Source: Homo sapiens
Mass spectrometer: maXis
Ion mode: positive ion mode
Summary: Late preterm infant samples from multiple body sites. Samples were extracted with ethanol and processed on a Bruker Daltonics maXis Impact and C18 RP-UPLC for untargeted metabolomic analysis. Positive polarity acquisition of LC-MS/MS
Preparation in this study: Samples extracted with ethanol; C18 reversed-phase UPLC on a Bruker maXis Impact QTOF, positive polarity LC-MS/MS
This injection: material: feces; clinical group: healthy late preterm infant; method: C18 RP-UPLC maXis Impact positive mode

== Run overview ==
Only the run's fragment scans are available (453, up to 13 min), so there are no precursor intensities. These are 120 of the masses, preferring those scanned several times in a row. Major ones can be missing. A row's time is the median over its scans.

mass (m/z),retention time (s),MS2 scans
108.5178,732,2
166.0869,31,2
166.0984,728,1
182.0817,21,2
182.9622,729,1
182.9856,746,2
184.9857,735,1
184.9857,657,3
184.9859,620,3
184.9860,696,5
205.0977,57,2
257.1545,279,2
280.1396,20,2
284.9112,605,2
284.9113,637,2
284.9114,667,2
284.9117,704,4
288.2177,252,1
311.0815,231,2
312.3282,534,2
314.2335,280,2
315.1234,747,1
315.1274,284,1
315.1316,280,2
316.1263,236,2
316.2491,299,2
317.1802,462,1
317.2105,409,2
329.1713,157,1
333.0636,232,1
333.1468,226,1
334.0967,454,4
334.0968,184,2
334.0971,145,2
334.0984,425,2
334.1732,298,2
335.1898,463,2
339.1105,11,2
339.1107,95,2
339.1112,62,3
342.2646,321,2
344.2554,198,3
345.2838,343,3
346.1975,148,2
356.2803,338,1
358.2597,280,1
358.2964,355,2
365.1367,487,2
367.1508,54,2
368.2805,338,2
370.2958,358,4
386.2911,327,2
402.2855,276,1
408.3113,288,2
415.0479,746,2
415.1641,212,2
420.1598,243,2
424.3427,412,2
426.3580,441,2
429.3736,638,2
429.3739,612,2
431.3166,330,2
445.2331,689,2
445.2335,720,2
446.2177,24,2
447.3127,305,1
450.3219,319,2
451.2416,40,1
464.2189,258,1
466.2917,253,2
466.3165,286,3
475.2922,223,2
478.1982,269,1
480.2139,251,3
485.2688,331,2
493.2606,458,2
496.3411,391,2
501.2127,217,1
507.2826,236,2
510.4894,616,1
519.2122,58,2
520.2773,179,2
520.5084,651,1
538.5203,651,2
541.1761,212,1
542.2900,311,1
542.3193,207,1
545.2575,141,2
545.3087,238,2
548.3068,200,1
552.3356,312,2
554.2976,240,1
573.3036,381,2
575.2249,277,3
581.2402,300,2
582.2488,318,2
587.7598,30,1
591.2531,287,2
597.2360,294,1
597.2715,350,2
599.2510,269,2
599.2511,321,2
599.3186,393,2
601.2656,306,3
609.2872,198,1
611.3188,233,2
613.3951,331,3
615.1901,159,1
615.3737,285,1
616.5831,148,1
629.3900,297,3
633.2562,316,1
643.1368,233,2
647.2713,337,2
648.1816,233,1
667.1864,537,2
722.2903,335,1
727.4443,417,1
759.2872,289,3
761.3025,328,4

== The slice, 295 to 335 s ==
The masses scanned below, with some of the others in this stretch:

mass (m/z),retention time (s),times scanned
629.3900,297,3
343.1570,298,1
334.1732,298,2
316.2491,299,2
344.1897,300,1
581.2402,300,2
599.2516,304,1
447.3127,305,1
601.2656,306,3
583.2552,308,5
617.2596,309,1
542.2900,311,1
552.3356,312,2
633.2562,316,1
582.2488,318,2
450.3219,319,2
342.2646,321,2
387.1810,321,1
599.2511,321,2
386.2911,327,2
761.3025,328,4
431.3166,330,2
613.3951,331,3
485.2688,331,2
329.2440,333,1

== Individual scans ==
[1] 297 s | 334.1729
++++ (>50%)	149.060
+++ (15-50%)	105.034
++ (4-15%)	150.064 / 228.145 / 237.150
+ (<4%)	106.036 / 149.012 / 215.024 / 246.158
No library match. No confident formula.

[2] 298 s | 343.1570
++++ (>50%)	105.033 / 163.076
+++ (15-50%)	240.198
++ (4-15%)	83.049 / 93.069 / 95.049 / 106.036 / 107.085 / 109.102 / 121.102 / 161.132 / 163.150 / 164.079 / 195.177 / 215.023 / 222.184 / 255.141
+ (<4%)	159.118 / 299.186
Tentatively Di(propylene glycol) dibenzoate, CC(COCC(C)OC(=O)c1ccccc1)OC(=O)c1ccccc1 (C20H22O5, [M+H]+). Confidence 0.58. Class: Benzene and substituted derivatives.
Fragment ions: 163.076 = C10H11O2+ | 161.132 = C12H17+ | 121.102 = C9H13+ | 109.102 = C8H13+ | 107.085 = C8H11+ | 105.033 = C7H5O+ | 95.049 = C6H7O+ | 93.069 = C7H9+ | 83.049 = C5H7O+
Structure candidates for C20H22O5 [M+H]+, most likely first: Di(propylene glycol) dibenzoate, CC(COCC(C)OC(=O)c1ccccc1)OC(=O)c1ccccc1: 0.58 | 2-(2-benzoyloxypropoxy)propyl benzoate, CC(COC(=O)c1ccccc1)OCC(C)OC(=O)c1ccccc1: 0.11 | 3-(3-benzoyloxypropoxy)propyl benzoate, O=C(OCCCOCCCOC(=O)c1ccccc1)c1ccccc1: 0.10 | 2-(1-benzoyloxypropan-2-yloxy)propyl benzoate, CC(COC(=O)c1ccccc1)OC(C)COC(=O)c1ccccc1: 0.09 | something else: 0.12

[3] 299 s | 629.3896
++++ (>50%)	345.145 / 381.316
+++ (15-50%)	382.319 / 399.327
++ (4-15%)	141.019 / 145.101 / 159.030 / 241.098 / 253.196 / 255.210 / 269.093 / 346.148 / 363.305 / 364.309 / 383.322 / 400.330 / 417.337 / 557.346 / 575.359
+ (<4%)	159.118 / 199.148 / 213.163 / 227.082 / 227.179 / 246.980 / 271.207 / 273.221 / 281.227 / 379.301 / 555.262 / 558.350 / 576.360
Ion C33H57O11+, likely [M+H]+ of C33H56O11; structure open.

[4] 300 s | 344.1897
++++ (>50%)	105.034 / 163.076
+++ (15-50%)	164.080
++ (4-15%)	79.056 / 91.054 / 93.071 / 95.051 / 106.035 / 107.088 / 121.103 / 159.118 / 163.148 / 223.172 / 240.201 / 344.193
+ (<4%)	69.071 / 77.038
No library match. No confident formula. By mass alone: 163.148 C12H19+, 91.054 C7H7+.

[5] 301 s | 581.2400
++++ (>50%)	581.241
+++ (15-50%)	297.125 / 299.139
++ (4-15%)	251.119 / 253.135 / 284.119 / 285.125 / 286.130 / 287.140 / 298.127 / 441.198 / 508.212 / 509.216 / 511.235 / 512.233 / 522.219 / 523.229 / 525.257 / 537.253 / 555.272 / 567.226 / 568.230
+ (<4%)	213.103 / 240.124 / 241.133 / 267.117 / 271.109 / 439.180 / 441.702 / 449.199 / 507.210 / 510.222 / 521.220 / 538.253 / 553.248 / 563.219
Best ion formula, uncertain: C33H33N4O6+. Confidence 0.51.
Fragment ions: 581.241 = C33H33N4O6+ (precursor) | 567.226 = C32H31N4O6+ (loss of CH2) | 553.248 = C32H33N4O5+ (loss of CO) | 537.253 = C32H33N4O4+ (loss of CO2) | 522.219 = C32H30N2O5+• | 521.220 = C31H29N4O4+ (loss of C2H4O2) | 512.233 = C31H32N2O5+• | 511.235 = C30H31N4O4+ (loss of C3H2O2) | 508.212 = C32H30NO5+ (loss of CH3N3O) | 449.199 = C28H25N4O2+ | 441.198 = C31H25N2O+ | 439.180 = C31H23N2O+ | 299.139 = C17H19N2O3+ | 297.125 = C17H17N2O3+ | 287.140 = C16H19N2O3+ | 286.130 = C13H20NO6+ | 285.125 = C16H17N2O3+ | 284.119 = C19H14N3+ | 271.109 = C15H15N2O3+ | 267.117 = C21H15+ | 253.135 = C16H17N2O+ | 251.119 = C16H15N2O+ | 241.133 = C15H17N2O+ | 240.124 = C12H18NO4+ | 213.103 = C13H13N2O+

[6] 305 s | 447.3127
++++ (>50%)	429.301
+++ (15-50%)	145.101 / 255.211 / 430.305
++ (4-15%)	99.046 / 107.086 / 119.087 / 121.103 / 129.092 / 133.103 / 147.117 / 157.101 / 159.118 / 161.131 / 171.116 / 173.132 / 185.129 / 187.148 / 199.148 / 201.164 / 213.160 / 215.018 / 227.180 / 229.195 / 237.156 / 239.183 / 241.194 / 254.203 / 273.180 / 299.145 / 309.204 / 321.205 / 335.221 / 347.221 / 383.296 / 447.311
Ion C27H43O5+, likely [M+H-2H2O]+ of C27H46O7; structure open. Confidence 0.84. Class: Steroids and steroid derivatives.
Fragment ions: 447.311 = C27H43O5+ (precursor) | 429.301 = C27H41O4+ (loss of H2O) | 383.296 = C26H39O2+ (loss of CH2O2 + H2O) | 347.221 = C21H31O4+ | 335.221 = C20H31O4+ | 321.205 = C19H29O4+ | 255.211 = C19H27+ | 241.194 = C18H25+ | 229.195 = C17H25+ | 227.180 = C17H23+ | 201.164 = C15H21+ | 199.148 = C15H19+ | 187.148 = C14H19+ | 157.101 = C12H13+ | 147.117 = C11H15+ | 145.101 = C11H13+ | 129.092 = C7H13O2+ | 107.086 = C8H11+

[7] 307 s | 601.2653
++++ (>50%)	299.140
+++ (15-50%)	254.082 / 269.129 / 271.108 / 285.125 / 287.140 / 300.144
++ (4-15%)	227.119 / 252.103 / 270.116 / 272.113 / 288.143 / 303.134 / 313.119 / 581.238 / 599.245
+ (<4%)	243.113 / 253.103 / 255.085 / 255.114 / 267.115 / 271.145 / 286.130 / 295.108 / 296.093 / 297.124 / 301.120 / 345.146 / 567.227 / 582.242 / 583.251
Ion C33H37N4O7+, likely [M+H]+ of C33H36N4O7; structure open. Confidence 0.83. Class: Tetrapyrroles and derivatives.
Fragment ions: 313.119 = C17H17N2O4+ | 303.134 = C16H19N2O4+ | 299.140 = C17H19N2O3+ | 287.140 = C16H19N2O3+ | 285.125 = C16H17N2O3+ | 271.108 = C15H15N2O3+ | 269.129 = C16H17N2O2+ | 254.082 = C15H12NO3+ | 252.103 = C16H14NO2+ | 227.119 = C14H15N2O+

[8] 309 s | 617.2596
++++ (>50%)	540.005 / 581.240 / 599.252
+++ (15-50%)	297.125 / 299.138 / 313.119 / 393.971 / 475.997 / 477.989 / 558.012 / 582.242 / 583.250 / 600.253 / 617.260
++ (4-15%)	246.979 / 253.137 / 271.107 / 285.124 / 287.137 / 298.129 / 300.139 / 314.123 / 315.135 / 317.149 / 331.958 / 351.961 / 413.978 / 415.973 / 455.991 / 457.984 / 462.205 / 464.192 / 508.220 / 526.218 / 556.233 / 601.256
Best ion formula, uncertain: C33H37N4O8+.

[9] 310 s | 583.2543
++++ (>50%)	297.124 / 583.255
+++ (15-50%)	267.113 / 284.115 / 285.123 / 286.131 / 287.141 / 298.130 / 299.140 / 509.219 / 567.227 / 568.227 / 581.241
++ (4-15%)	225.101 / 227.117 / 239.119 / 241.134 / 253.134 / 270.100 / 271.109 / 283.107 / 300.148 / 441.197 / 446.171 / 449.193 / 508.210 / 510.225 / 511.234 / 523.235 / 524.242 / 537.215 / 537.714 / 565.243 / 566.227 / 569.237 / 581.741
Best ion formula, uncertain: C33H35N4O6+. Confidence 0.84. Class: Tetrapyrroles and derivatives.
Fragment ions: 583.255 = C33H35N4O6+ (precursor) | 567.227 = C32H31N4O6+ (loss of CH4) | 566.227 = C33H32N3O6+ (loss of NH3) | 565.243 = C33H33N4O5+ (loss of H2O) | 537.215 = C31H29N4O5+ (loss of C2H6O) | 523.235 = C31H31N4O4+ (loss of C2H4O2) | 511.234 = C30H31N4O4+ (loss of C3H4O2) | 510.225 = C30H30N4O4+• | 509.219 = C30H29N4O4+ (loss of C3H6O2) | 508.210 = C32H30NO5+ (loss of CH5N3O) | 446.171 = C25H24N3O5+ | 441.197 = C31H25N2O+ | 300.148 = C17H20N2O3+• | 299.140 = C17H19N2O3+ | 297.124 = C17H17N2O3+ | 287.141 = C16H19N2O3+ | 286.131 = C16H18N2O3+• | 285.123 = C16H17N2O3+ | 284.115 = C13H18NO6+ | 283.107 = C16H15N2O3+ | 271.109 = C15H15N2O3+ | 270.100 = C15H14N2O3+• | 267.113 = C16H15N2O2+ | 253.134 = C16H17N2O+ | 241.134 = C15H17N2O+ | 239.119 = C15H15N2O+ | 227.117 = C14H15N2O+ | 225.101 = C11H15NO4+•
Structure candidates for C33H34N4O6 [M+H]+, most likely first: C=Cc1c(C=C2NC(=O)C(CCC(=O)O)=C2C)[nH]c(C=c2[nH]c(=CC3=NC(=O)C(CCC(=O)O)=C3C)c(C)c2C=C)c1C: 0.07 | C=CC1=C(C)C(=O)NC1=Cc1[nH]c(Cc2[nH]c3c(c2CCC(=O)O)C(C)C2=C(C=C)C(=O)NC2=C3)c(CCC(=O)O)c1C: 0.05 | something else: 0.88

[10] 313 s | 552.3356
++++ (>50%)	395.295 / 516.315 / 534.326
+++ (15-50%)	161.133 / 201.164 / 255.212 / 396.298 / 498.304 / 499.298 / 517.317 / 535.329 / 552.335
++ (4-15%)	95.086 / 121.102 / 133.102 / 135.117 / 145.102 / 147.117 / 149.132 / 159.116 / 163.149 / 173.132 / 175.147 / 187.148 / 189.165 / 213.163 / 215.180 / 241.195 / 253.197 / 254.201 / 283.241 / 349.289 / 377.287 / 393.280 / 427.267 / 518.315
Best ion formula, uncertain: C30H50NO6S+. A better scan would help confirm this. Confidence 0.88.
Fragment ions: 552.335 = C30H50NO6S+ (precursor) | 534.326 = C30H48NO5S+ (loss of H2O) | 516.315 = C30H46NO4S+ (loss of 2 H2O) | 499.298 = C26H45NO6S+• | 498.304 = C30H44NO3S+ (loss of 3 H2O) | 427.267 = C27H39O2S+ | 395.295 = C27H39O2+ | 393.280 = C27H37O2+ | 377.287 = C24H41OS+ | 349.289 = C26H37+ | 283.241 = C21H31+ | 255.212 = C19H27+ | 241.195 = C18H25+ | 215.180 = C16H23+ | 201.164 = C15H21+ | 189.165 = C14H21+ | 187.148 = C14H19+ | 175.147 = C13H19+ | 173.132 = C13H17+ | 163.149 = C12H19+ | 161.133 = C12H17+ | 159.116 = C12H15+ | 149.132 = C11H17+ | 147.117 = C11H15+ | 145.102 = C11H13+ | 135.117 = C10H15+ | 133.102 = C10H13+ | 121.102 = C9H13+ | 95.086 = C7H11+

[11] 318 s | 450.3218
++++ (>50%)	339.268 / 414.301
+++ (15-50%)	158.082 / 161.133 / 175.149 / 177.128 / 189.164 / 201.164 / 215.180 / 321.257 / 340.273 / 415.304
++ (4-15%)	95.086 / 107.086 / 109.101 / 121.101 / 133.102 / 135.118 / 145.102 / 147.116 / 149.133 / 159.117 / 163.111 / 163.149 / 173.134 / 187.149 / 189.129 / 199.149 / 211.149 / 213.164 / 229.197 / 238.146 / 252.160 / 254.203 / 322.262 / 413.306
glycodeoxycholic acid, CC(CCC(=O)NCC(=O)O)C1CCC2C3CCC4CC(O)CCC4(C)C3CC(O)C12C or a close isomer (C26H43NO5, [M+H]+). Confidence 0.98. Class: Steroids and steroid derivatives.
Fragment ions: 414.301 = C26H40NO3+ (loss of 2 H2O) | 339.268 = C24H35O+ | 321.257 = C24H33+ | 252.160 = C14H22NO3+ | 229.197 = C17H25+ | 215.180 = C16H23+ | 213.164 = C16H21+ | 211.149 = C16H19+ | 201.164 = C15H21+ | 199.149 = C15H19+ | 189.164 = C14H21+ | 189.129 = C13H17O+ | 187.149 = C14H19+ | 177.128 = C12H17O+ | 175.149 = C13H19+ | 173.134 = C13H17+ | 163.149 = C12H19+ | 163.111 = C11H15O+ | 161.133 = C12H17+ | 159.117 = C12H15+ | 158.082 = C7H12NO3+ | 149.133 = C11H17+ | 147.116 = C11H15+ | 145.102 = C11H13+ | 135.118 = C10H15+ | 133.102 = C10H13+ | 121.101 = C9H13+ | 109.101 = C8H13+ | 107.086 = C8H11+ | 95.086 = C7H11+
Structure candidates for C26H43NO5 [M+H]+, most likely first: glycodeoxycholic acid, CC(CCC(=O)NCC(=O)O)C1CCC2C3CCC4CC(O)CCC4(C)C3CC(O)C12C: 0.48 | Glycoursodeoxycholic acid, CC(CCC(=O)NCC(=O)O)C1CCC2C3C(O)CC4CC(O)CCC4(C)C3CCC12C: 0.11 | Glycohyodeoxycholic acid, CC(CCC(=O)NCC(=O)O)C1CCC2C3CC(O)C4CC(O)CCC4(C)C3CCC12C: 0.05 | something else: 0.36

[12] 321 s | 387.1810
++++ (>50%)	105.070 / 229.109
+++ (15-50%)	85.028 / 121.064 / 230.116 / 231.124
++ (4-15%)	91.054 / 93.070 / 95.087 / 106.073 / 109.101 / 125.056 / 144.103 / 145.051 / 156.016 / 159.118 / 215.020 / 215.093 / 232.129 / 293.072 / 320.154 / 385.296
Best ion formula, uncertain: C22H27O6+. Confidence 0.61.
Fragment ions: 231.124 = C11H19O5+ | 159.118 = C12H15+ | 145.051 = C6H9O4+ | 121.064 = C8H9O+ | 109.101 = C8H13+ | 105.070 = C8H9+ | 93.070 = C7H9+ | 91.054 = C7H7+ | 85.028 = C4H5O2+
Structure candidates for C22H26O6 [M+H]+, most likely first: Cc1ccc(C2OC3COC(c4ccc(C)cc4)OC3C(C(O)CO)O2)cc1: 0.48 | something else: 0.52

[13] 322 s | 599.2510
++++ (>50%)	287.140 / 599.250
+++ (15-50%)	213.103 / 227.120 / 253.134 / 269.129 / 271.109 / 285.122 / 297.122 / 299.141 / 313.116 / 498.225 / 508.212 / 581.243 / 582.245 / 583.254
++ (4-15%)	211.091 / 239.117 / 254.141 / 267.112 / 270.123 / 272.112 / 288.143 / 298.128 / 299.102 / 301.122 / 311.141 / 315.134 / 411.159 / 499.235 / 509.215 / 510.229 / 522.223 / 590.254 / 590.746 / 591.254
Ion C33H35N4O7+, likely [M+H]+ of C33H34N4O7; structure open. Confidence 0.93. Class: Tetrapyrroles and derivatives.
Fragment ions: 599.250 = C33H35N4O7+ (precursor) | 581.243 = C33H33N4O6+ (loss of H2O) | 522.223 = C28H32N3O7+ (loss of C5H3N) | 510.229 = C32H32NO5+ (loss of CH3N3O2) | 508.212 = C32H30NO5+ (loss of CH5N3O2) | 499.235 = C29H31N4O4+ | 411.159 = C27H23O4+ | 315.134 = C17H19N2O4+ | 313.116 = C12H17N4O6+ | 311.141 = C18H19N2O3+ | 301.122 = C21H17O2+ | 299.141 = C17H19N2O3+ | 299.102 = C16H15N2O4+ | 297.122 = C17H17N2O3+ | 287.140 = C16H19N2O3+ | 285.122 = C16H17N2O3+ | 271.109 = C15H15N2O3+ | 270.123 = C15H16N3O2+ | 269.129 = C16H17N2O2+ | 267.112 = C16H15N2O2+ | 254.141 = C16H18N2O+• | 253.134 = C16H17N2O+ | 239.117 = C15H15N2O+ | 227.120 = C14H15N2O+ | 213.103 = C13H13N2O+
Structure candidates for C33H34N4O7 [M+H]+, most likely first: C=CC1=C(C)C(=Cc2[nH]c(C(=O)c3[nH]c(C=C4NC(=O)C(C)=C4C=C)c(C)c3CCC(=O)O)c(CCC(=O)O)c2C)NC1=O: 0.11 | C=CC1=C(C)C(=Cc2[nH]c(C=c3[nH]c(=CC4=NC(=O)C(C)=C4C4CO4)c(C)c3CCC(=O)O)c(CCC(=O)O)c2C)NC1=O (in silico): 0.03 | something else: 0.86

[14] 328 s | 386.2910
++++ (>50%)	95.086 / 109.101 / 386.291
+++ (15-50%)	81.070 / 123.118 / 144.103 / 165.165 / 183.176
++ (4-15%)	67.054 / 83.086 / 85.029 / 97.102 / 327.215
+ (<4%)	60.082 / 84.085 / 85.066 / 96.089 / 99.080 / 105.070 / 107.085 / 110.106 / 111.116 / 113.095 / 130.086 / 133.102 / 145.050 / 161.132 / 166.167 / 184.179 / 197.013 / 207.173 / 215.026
Ion formula C21H40NO5+; adduct and structure open. Confidence 1.00.
Fragment ions: 386.291 = C21H40NO5+ (precursor) | 145.050 = C6H9O4+ | 123.118 = C9H15+ | 109.101 = C8H13+ | 97.102 = C7H13+ | 95.086 = C7H11+ | 85.029 = C4H5O2+ | 83.086 = C6H11+ | 81.070 = C6H9+ | 67.054 = C5H7+

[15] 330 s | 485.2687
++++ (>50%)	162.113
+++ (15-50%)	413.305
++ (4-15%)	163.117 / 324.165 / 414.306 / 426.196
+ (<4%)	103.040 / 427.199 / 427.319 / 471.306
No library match. No confident formula. Neutral losses: C3H9N to 426.196. By mass alone: 162.113 C7H16NO3+.

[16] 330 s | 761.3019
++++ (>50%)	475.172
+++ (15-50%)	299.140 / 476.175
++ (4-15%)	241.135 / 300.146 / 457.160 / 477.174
Ion C39H45N4O12+, likely [M+H]+ of C39H44N4O12; structure open. Confidence 0.89. Class: Tetrapyrroles and derivatives.
Fragment ions: 475.172 = C23H27N2O9+ | 457.160 = C23H25N2O8+ | 299.140 = C17H19N2O3+ | 241.135 = C15H17N2O+
Structure candidates for C39H44N4O12 [M+H]+, most likely first: Bilirubin glucuronide, C=CC1=C(C)C(=Cc2[nH]c(Cc3[nH]c(C=C4NC(=O)C(C)=C4C=C)c(C)c3CCC(=O)O)c(CCC(=O)OC3OC(C(=O)O)C(O)C(O)C3O)c2C)NC1=O: 0.22 | mono(glucosyluronic acid)bilirubin, C=CC1=C(C)C(=Cc2[nH]c(Cc3[nH]c(C=C4NC(=O)C(C)=C4C=C)c(C)c3CCC(=O)OC3OC(C(=O)O)C(O)C(O)C3O)c(CCC(=O)O)c2C)NC1=O: 0.13 | C=CC1=C(C)C(=Cc2[nH]c(Cc3[nH]c(C=C4NC(=O)C(C)=C4C=C)c(C)c3CCC(=O)O)c(CCC(=O)OC3C(O)OC(C(=O)O)C(O)C3O)c2C)NC1=O: 0.12 | C=CC1=C(C)C(=Cc2[nH]c(Cc3[nH]c(C=C4NC(=O)C(C)=C4C=C)c(C)c3CCC(=O)OC3C(O)C(O)OC(C(=O)O)C3O)c(CCC(=O)O)c2C)NC1=O: 0.04 | C=CC1=C(C)C(=Cc2[nH]c(Cc3[nH]c(C=C4NC(=O)C(C)=C4C=C)c(C)c3CCC(=O)O)c(CCC(=O)OC3C(O)C(O)OC(C(=O)O)C3O)c2C)NC1=O: 0.03 | something else: 0.46

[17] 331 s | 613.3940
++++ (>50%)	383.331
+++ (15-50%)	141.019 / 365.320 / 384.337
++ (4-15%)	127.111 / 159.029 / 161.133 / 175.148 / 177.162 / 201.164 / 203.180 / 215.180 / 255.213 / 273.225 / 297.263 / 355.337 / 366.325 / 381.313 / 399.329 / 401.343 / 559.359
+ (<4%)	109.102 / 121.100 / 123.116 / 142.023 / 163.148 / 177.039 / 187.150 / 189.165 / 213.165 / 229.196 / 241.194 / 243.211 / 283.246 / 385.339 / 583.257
[M+H]+ of C33H56O10; a weak lead is cholestane-3,7,12,25-tetrol-3-glucuronide, CC(CCCC(C)(C)O)C1CCC2C3C(O)CC4CC(OC5OC(C(=O)O)C(O)C(O)C5O)CCC4(C)C3CC(O)C12C or something close to it. Confidence 0.51. Class: Steroids and steroid derivatives.
Fragment ions: 401.343 = C27H45O2+ | 383.331 = C27H43O+ | 355.337 = C26H43+ | 215.180 = C16H23+ | 203.180 = C15H23+ | 201.164 = C15H21+ | 175.148 = C13H19+ | 161.133 = C12H17+ | 159.029 = C6H7O5+ | 141.019 = C6H5O4+ | 127.111 = C8H15O+
Structure candidates for C33H56O10 [M+H]+, most likely first: cholestane-3,7,12,25-tetrol-3-glucuronide, CC(CCCC(C)(C)O)C1CCC2C3C(O)CC4CC(OC5OC(C(=O)O)C(O)C(O)C5O)CCC4(C)C3CC(O)C12C: 0.20 | something else: 0.80

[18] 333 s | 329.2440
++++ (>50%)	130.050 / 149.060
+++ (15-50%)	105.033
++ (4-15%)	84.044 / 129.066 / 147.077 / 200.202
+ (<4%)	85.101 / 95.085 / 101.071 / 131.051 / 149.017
[M+H]+ of C17H32N2O4; a weak lead is 5-amino-2-(dodecanoylamino)-5-oxopentanoic acid, CCCCCCCCCCCC(=O)NC(CCC(N)=O)C(=O)O or something close to it. Confidence 0.53. Class: Carboxylic acids and derivatives.
Fragment ions: 200.202 = C12H26NO+ | 149.060 = C9H9O2+ | 147.077 = C5H11N2O3+ | 130.050 = C5H8NO3+ | 129.066 = C5H9N2O2+ | 105.033 = C7H5O+ | 84.044 = C4H6NO+

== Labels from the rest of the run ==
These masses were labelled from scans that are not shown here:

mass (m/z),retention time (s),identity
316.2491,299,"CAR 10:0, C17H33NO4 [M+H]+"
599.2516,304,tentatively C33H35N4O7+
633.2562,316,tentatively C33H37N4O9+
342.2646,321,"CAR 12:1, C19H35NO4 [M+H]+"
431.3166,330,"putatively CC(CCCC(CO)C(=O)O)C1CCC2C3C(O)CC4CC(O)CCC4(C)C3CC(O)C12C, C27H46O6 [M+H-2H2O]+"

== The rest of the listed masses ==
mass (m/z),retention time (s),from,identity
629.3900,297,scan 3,probably C33H56O11 [M+H]+
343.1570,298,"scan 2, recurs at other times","tentatively Di(propylene glycol) dibenzoate, C20H22O5 [M+H]+, usually a lab contaminant (perhaps background, or a peak's tail)"
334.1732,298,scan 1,unassigned
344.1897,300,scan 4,unassigned
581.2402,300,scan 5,tentatively C33H33N4O6+
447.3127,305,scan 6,probably C27H46O7 [M+H-2H2O]+
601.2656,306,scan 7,probably C33H36N4O7 [M+H]+
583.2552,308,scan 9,tentatively C33H35N4O6+
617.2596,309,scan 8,tentatively C33H37N4O8+
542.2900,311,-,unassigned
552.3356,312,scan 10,tentatively C30H50NO6S+
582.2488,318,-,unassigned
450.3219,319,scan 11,"glycodeoxycholic acid or an isomer, C26H43NO5 [M+H]+"
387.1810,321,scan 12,tentatively C22H27O6+
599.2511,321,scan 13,probably C33H34N4O7 [M+H]+
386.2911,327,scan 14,C21H40NO5+
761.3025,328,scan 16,probably C39H44N4O12 [M+H]+
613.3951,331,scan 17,"tentatively cholestane-3,7,12,25-tetrol-3-glucuronide or an isomer, C33H56O10 [M+H]+"
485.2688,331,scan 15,unassigned
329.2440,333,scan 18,"tentatively 5-amino-2-(dodecanoylamino)-5-oxopentanoic acid or an isomer, C17H32N2O4 [M+H]+"